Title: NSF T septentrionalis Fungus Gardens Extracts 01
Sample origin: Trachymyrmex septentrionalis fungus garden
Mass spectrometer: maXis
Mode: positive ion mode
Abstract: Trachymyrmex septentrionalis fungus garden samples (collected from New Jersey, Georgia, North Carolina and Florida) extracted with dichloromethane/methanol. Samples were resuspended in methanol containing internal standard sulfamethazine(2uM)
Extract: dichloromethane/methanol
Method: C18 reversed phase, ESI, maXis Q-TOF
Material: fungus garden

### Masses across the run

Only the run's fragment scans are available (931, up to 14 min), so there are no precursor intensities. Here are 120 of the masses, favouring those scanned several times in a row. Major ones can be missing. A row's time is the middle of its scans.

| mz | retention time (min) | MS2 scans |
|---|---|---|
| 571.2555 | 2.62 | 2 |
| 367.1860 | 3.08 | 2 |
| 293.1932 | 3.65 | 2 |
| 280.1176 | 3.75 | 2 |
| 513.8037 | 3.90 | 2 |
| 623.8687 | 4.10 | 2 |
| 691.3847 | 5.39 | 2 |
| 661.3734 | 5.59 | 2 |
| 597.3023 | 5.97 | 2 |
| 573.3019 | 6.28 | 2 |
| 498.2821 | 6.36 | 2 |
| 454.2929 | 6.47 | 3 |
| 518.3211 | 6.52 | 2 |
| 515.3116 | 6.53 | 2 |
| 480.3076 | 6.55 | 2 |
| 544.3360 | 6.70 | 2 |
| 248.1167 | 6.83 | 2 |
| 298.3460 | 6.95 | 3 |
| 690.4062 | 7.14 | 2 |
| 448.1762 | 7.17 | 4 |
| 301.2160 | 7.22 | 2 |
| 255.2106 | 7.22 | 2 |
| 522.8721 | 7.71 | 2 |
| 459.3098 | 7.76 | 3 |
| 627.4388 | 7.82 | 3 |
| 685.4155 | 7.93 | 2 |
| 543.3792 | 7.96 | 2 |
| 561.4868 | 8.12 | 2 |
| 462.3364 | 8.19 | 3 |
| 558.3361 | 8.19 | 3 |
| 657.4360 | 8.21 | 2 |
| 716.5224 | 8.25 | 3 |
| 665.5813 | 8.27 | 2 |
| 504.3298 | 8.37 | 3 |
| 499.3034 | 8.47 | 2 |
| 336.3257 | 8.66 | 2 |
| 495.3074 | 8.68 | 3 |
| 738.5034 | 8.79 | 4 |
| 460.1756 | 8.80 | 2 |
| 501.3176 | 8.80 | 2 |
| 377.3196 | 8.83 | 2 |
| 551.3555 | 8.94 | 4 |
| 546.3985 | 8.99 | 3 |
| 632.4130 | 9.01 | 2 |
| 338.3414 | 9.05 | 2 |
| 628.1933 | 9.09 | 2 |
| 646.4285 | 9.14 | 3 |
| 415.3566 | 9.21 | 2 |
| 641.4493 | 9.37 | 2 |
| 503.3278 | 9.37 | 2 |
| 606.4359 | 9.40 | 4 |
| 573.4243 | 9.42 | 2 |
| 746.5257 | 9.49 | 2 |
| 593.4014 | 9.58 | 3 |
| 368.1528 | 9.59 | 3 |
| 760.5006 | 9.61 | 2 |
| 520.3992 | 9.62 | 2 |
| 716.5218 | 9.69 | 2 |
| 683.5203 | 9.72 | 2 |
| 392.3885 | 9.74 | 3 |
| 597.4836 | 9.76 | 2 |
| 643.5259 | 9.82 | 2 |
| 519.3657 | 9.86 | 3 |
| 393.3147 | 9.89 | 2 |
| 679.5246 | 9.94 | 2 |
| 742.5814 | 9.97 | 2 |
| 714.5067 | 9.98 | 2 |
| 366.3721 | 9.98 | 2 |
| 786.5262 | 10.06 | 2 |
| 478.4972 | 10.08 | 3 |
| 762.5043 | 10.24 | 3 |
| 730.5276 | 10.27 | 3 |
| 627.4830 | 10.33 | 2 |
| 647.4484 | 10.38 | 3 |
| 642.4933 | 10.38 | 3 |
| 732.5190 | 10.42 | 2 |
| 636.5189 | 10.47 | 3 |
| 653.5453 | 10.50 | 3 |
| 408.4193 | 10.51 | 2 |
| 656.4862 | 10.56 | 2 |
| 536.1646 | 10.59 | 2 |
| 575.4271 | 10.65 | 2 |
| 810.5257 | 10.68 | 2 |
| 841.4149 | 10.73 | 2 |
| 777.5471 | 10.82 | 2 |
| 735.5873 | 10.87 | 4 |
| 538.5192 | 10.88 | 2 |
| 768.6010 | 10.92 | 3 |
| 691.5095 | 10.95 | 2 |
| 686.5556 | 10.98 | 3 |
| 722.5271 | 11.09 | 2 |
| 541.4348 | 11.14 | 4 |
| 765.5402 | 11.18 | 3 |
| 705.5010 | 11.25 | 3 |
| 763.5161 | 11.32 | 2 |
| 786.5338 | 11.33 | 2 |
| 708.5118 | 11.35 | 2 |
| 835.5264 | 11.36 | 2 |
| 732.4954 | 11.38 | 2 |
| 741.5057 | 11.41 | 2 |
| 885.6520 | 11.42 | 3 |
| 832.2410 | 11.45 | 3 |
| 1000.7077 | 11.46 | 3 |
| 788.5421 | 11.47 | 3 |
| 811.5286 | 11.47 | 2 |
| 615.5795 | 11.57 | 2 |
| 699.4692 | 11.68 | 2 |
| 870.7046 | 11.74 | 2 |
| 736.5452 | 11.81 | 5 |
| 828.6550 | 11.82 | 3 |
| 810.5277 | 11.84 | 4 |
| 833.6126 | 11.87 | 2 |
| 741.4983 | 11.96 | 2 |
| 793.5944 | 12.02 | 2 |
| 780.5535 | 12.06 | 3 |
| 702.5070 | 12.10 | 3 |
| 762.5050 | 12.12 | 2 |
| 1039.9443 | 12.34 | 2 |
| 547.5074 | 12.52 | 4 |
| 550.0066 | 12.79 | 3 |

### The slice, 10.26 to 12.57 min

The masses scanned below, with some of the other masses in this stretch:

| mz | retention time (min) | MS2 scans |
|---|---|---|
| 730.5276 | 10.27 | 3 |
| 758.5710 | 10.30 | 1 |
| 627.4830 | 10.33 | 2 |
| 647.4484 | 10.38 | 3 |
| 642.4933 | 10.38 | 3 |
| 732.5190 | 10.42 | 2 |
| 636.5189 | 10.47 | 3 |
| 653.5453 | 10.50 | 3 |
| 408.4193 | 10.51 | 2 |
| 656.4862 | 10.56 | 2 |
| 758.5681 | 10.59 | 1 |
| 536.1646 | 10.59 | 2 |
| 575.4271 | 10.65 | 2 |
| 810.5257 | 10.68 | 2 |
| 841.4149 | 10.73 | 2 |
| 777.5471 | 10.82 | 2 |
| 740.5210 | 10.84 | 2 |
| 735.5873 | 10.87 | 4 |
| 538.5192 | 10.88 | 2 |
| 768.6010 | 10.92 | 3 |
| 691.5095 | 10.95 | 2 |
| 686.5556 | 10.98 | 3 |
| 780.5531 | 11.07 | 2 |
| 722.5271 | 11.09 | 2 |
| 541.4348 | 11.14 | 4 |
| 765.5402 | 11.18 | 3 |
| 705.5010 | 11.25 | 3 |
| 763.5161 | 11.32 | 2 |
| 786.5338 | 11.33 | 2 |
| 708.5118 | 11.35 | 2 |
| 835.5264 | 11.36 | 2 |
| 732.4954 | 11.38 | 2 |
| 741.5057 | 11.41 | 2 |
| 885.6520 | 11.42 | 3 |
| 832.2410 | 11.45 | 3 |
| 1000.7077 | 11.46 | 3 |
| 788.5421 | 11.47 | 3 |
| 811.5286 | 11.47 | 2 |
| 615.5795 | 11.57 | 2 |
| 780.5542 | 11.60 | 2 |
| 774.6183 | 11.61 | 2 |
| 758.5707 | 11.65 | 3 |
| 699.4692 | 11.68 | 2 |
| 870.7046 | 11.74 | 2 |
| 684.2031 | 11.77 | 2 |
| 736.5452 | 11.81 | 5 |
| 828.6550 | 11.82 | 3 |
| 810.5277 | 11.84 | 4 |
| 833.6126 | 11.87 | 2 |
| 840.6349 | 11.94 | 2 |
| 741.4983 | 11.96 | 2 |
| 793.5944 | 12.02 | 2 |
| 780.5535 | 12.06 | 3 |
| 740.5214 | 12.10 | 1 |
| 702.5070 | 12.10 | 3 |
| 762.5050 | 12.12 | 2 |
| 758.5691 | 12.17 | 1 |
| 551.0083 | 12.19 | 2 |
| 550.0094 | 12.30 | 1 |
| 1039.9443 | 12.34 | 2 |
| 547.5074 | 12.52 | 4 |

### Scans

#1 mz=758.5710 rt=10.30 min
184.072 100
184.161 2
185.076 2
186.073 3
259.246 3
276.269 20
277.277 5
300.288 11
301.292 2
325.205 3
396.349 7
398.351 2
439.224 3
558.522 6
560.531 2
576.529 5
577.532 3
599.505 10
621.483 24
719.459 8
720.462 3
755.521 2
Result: [M+H]+ of PC 34:2, C42H80NO8P (rule-based lipid annotation). Sum composition; the individual chains are not resolved.
Annotated peaks: 184.072: C5H15NO4P+; 276.269: C19H34N+; 300.288: C18H38NO2+; 558.522: C37H68NO2+; 599.505: C39H67O4+; 621.483: C34H70O7P+

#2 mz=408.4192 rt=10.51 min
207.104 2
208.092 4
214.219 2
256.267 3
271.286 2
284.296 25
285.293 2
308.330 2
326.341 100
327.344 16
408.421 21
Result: Ion C27H54NO+, likely [M+H]+ of C27H53NO; structure open. Estimated probability 0.95. Class: Fatty Acyls.
Annotated peaks: 284.296: C18H38NO+; 326.341: C21H44NO+; 408.421: C27H54NO+ precursor

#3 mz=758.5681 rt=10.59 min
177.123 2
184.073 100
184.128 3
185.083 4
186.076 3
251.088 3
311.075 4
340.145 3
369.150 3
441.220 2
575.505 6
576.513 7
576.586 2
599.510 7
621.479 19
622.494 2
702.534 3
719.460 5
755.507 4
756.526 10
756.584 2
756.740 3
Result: Level 3: PC 34:2 | C42H80NO8P | [M+H]+.
Annotated peaks: 184.073: C5H15NO4P+; 575.505: C37H67O4+

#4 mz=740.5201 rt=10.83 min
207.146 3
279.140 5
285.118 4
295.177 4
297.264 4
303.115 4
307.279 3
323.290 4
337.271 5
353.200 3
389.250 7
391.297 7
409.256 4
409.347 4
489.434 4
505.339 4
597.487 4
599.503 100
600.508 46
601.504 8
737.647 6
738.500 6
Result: [M+H]+ of PE 36:4, C41H74NO8P (rule-based lipid annotation).
Annotated peaks: 303.115: C17H20O3P+; 391.297: C21H44O4P+; 409.347: C29H45O+; 599.503: C39H67O4+

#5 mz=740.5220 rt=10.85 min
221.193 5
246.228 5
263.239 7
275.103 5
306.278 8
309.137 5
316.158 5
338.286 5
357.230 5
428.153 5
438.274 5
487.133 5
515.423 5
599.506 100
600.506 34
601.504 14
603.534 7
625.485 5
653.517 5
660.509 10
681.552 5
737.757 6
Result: PE 36:4, C41H74NO8P, [M+H]+; phosphatidylethanolamine by its class-specific fragments. Only the total of carbons and double bonds is known.
Annotated peaks: 275.103: C12H20O5P+; 306.278: C20H36NO+; 515.423: C30H60O4P+; 599.506: C39H67O4+; 603.534: C39H71O4+; 660.509: C40H71NO4P+

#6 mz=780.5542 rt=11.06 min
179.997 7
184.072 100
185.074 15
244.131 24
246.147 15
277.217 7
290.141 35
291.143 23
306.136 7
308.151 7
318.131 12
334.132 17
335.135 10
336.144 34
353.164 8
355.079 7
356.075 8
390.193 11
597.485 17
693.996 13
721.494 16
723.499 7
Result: phosphatidylcholine; PC 36:5; C44H78NO8P; [M+H]+.
Annotated peaks: 184.072: C5H15NO4P+; 244.131: C8H23NO5P+; 277.217: C18H29O2+; 318.131: C10H25NO8P+; 334.132: C18H23O4P+•; 390.193: C22H31O4P+•

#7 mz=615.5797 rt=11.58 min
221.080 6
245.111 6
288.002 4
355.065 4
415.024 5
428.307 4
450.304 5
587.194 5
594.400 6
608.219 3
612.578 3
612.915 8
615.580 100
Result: Tentative composition C38H76N2NaO2+. This ion alone may not settle the call.

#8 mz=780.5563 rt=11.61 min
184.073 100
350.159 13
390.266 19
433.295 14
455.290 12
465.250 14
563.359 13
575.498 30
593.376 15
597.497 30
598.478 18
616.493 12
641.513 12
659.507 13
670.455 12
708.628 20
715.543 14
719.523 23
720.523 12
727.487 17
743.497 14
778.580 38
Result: Fragments are those of a phosphatidylcholine. Mass fits PC 36:5, C44H78NO8P, as [M+H]+.
Annotated peaks: 184.073: C5H15NO4P+; 433.295: C26H41O5+; 455.290: C25H44O5P+; 598.478: C31H69NO7P+; 616.493: C38H66NO5+; 670.455: C37H67O8P+•; 719.523: C42H74NO6P+•

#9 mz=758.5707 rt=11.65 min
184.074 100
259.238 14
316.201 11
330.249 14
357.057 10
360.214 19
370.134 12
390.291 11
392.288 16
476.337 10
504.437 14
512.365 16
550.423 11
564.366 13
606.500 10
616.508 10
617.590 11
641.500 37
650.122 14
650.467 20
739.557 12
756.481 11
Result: [M+H]+ of PC 34:2, C42H80NO8P (rule-based lipid annotation). Only the total of carbons and double bonds is known.
Annotated peaks: 184.074: C5H15NO4P+; 360.214: C14H35NO7P+; 550.423: C29H61NO6P+; 564.366: C28H55NO8P+; 606.500: C37H69NO3P+; 616.508: C35H71NO5P+

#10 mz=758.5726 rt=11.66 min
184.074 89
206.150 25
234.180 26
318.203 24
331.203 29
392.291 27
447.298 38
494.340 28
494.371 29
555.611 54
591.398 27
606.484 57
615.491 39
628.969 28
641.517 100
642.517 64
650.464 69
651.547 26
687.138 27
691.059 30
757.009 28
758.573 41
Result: PC 34:2, C42H80NO8P, [M+H]+; phosphatidylcholine by its class-specific fragments.
Annotated peaks: 184.074: C5H15NO4P+; 331.203: C17H32O4P+; 392.291: C20H43NO4P+; 606.484: C33H69NO6P+; 615.491: C39H68O3P+; 651.547: C40H76O4P+; 758.573: C42H81NO8P+ precursor

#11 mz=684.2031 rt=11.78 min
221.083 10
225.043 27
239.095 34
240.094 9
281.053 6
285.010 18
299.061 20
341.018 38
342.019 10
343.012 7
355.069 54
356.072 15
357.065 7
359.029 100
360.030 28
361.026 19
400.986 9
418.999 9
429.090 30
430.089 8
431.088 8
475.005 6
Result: Reads as siloxane background ion. Estimated probability 0.95.

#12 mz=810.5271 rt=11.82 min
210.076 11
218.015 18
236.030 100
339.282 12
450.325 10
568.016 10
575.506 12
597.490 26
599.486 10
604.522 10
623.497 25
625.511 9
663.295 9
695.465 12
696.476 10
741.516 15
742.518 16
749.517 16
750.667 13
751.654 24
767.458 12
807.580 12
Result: A weak lead: PS 38:5, C44H76NO10P, [M+H]+. Estimated probability 0.58.
Annotated peaks: 210.076: C10H12NO4+; 450.325: C27H47O3P+•; 575.506: C40H65NO+•; 599.486: C35H67O7+; 695.465: C39H68O8P+; 696.476: C42H67NO5P+

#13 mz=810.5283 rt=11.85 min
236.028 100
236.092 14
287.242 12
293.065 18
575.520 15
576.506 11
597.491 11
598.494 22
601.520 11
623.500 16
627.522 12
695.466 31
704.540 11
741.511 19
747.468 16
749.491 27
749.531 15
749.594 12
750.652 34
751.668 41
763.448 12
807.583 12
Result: Ion C42H78NNaO10P+, likely [M+Na]+ of C42H78NO10P; structure open. A better scan would help confirm this. Estimated probability 0.71.
Annotated peaks: 236.092: C12H14NO4+; 293.065: C14H13O7+; 575.520: C41H67O+; 601.520: C39H69O4+; 695.466: C39H68O8P+; 704.540: C40H75NNaO7+

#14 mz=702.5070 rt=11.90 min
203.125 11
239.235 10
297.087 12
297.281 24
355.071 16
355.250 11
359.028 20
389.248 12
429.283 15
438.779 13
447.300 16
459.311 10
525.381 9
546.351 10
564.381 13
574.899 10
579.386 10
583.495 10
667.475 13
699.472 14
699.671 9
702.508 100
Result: Tentative composition C38H73NO8P+. A better scan would help confirm this.

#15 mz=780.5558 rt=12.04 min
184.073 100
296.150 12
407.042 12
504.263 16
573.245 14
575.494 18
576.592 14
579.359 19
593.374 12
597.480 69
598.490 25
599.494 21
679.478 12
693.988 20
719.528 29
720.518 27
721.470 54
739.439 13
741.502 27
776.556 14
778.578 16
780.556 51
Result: Level 3: PC 36:5 | C44H78NO8P | [M+H]+.
Annotated peaks: 184.073: C5H15NO4P+; 296.150: C15H22NO5+; 719.528: C42H74NO6P+•; 780.556: C44H79NO8P+ precursor

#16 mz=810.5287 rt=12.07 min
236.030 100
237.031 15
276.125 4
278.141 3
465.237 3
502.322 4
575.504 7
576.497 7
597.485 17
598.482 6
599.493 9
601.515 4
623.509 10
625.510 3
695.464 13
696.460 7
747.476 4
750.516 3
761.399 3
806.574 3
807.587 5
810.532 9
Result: Ion C42H78NNaO10P+, likely [M+Na]+ of C42H78NO10P; structure open. Estimated probability 0.88.
Annotated peaks: 236.030: C5H12NNaO6P+; 575.504: C37H67O4+; 810.532: C42H78NNaO10P+ precursor

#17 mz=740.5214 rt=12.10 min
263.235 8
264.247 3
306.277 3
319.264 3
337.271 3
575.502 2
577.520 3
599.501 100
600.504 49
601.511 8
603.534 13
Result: phosphatidylethanolamine; PE 36:4; C41H74NO8P; [M+H]+.
Annotated peaks: 263.235: C18H31O+; 599.501: C39H67O4+; 603.534: C39H71O4+

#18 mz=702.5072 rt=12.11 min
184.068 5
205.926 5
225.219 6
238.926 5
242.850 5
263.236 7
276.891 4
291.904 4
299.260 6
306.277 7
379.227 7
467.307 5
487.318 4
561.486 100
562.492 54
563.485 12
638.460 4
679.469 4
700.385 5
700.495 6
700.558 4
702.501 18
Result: Fragments are those of a phosphatidylethanolamine. Mass fits PE 33:2, C38H72NO8P, as [M+H]+.
Annotated peaks: 263.236: C18H31O+; 379.227: C25H31O3+; 487.318: C26H48O6P+; 561.486: C36H65O4+

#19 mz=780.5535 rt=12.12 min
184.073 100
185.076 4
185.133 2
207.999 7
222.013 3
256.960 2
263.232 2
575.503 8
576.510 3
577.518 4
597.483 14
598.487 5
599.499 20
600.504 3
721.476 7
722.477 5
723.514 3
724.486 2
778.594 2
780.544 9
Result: Tentative composition C42H80NNaO8P+. This ion alone may not settle the call. Estimated probability 0.70.
Annotated peaks: 207.999: C3H8NNaO6P+; 575.503: C37H67O4+; 599.499: C37H68NaO4+; 721.476: C39H71NaO8P+; 780.544: C42H80NNaO8P+ precursor

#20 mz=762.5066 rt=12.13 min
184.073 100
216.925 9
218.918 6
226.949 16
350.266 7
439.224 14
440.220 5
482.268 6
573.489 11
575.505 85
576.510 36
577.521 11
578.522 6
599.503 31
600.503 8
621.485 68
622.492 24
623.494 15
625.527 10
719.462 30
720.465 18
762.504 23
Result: Appears at about the same time as scan 17, and the two masses fit one molecule, C41H74NO8P, as [M+H]+ there and [M+Na]+ here. The ion is then C41H74NNaO8P+.
Annotated peaks: 350.266: C19H37NNaO3+; 440.220: C22H35NO6P+; 482.268: C25H41NO6P+; 573.489: C37H65O4+; 575.505: C37H67O4+; 622.492: C35H70NNaO4P+; 719.462: C39H69NaO8P+; 762.504: C41H74NNaO8P+ precursor

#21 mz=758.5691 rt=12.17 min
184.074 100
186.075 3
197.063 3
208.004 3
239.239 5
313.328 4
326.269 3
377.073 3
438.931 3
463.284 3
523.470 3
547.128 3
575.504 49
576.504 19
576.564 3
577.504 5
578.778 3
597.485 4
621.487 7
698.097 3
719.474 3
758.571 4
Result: [M+H]+ of PC 34:2, C42H80NO8P (rule-based lipid annotation).
Annotated peaks: 184.074: C5H15NO4P+; 575.504: C37H67O4+; 758.571: C42H81NO8P+ precursor

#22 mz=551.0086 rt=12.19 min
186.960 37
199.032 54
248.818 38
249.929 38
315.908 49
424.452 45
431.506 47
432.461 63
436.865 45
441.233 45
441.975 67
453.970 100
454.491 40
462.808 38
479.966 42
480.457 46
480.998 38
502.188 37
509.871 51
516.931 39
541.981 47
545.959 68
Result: Reads as inorganic or metal-containing ion. Estimated probability 0.65.

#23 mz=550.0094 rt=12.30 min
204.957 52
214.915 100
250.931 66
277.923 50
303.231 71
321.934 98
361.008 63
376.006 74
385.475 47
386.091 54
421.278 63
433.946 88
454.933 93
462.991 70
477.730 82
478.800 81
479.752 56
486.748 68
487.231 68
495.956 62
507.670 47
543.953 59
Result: Reads as inorganic or metal-containing ion. Estimated probability 0.65.

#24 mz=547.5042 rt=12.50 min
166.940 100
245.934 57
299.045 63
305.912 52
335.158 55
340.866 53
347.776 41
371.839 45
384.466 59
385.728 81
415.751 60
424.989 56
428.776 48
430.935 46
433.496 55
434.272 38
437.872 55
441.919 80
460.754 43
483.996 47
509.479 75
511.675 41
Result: Reads as inorganic or metal-containing ion. Estimated probability 0.65.

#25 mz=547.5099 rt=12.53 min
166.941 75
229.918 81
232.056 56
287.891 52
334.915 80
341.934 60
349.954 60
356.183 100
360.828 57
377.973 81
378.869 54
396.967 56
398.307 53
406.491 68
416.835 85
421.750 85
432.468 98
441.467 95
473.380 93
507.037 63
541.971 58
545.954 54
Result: Reads as inorganic or metal-containing ion. Estimated probability 0.65.

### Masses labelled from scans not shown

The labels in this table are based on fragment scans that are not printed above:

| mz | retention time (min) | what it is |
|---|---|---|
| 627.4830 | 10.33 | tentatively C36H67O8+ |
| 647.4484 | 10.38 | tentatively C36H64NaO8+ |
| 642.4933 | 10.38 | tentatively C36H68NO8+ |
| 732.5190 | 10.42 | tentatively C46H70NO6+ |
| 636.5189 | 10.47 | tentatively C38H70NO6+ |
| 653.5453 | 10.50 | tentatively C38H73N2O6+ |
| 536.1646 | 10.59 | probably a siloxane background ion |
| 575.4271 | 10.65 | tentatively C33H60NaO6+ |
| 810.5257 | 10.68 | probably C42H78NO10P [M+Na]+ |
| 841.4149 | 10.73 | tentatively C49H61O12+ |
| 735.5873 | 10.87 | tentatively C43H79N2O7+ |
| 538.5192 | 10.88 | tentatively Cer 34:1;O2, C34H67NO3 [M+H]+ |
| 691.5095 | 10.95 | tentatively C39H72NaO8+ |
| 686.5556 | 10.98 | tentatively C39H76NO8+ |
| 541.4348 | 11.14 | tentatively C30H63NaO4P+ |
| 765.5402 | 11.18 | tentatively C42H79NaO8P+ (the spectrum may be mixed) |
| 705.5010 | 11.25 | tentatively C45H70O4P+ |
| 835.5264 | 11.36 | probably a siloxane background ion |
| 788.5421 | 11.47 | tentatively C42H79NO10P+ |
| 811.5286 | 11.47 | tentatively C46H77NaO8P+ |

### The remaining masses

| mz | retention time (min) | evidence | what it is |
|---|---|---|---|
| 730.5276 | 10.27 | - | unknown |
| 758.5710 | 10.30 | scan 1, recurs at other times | PC 34:2, C42H80NO8P [M+H]+ (perhaps background, or a peak's tail) |
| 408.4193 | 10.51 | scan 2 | probably C27H53NO [M+H]+ |
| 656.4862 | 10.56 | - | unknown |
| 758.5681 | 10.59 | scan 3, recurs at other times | PC 34:2, C42H80NO8P [M+H]+ (perhaps background, or a peak's tail) |
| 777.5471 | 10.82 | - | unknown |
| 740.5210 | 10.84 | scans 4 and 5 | PE 36:4, C41H74NO8P [M+H]+ |
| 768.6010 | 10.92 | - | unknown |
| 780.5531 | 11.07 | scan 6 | PC 36:5, C44H78NO8P [M+H]+ |
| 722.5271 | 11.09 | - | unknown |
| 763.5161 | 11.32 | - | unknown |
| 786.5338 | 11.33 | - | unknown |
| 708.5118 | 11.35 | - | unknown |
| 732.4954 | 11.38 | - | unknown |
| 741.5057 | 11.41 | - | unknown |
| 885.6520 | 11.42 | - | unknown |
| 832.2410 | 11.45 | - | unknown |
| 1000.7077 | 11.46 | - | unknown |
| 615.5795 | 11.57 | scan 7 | tentatively C38H76N2NaO2+ |
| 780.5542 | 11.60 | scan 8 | PC 36:5, C44H78NO8P [M+H]+ |
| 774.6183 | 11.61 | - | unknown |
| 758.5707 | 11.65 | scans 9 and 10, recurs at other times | PC 34:2, C42H80NO8P [M+H]+ (perhaps background, or a peak's tail) |
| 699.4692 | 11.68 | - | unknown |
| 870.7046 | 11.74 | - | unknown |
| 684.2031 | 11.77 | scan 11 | probably a siloxane background ion |
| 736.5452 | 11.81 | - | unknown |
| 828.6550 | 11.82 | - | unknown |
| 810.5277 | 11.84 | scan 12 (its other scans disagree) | tentatively PS 38:5, C44H76NO10P [M+H]+ |
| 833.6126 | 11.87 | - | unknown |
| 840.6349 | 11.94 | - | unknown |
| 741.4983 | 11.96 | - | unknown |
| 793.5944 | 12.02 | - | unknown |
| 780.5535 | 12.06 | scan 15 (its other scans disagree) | PC 36:5, C44H78NO8P [M+H]+ |
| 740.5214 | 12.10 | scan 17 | PE 36:4, C41H74NO8P [M+H]+ |
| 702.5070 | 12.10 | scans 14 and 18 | PE 33:2, C38H72NO8P [M+H]+ |
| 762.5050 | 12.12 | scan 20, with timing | probably [M+Na]+ of the molecule that gives 740.5214 (PE 36:4) |
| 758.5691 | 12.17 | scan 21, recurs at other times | PC 34:2, C42H80NO8P [M+H]+ (perhaps background, or a peak's tail) |
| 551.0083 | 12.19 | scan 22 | probably an inorganic or metal-containing ion |
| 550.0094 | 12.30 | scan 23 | probably an inorganic or metal-containing ion |
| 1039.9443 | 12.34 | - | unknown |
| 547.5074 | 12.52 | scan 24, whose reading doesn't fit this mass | unknown |

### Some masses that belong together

- At 12.10 min, 2 masses probably come from one molecule, PE 36:4 (C41H74NO8P): 740.5214 [M+H]+ and 762.5050 [M+Na]+.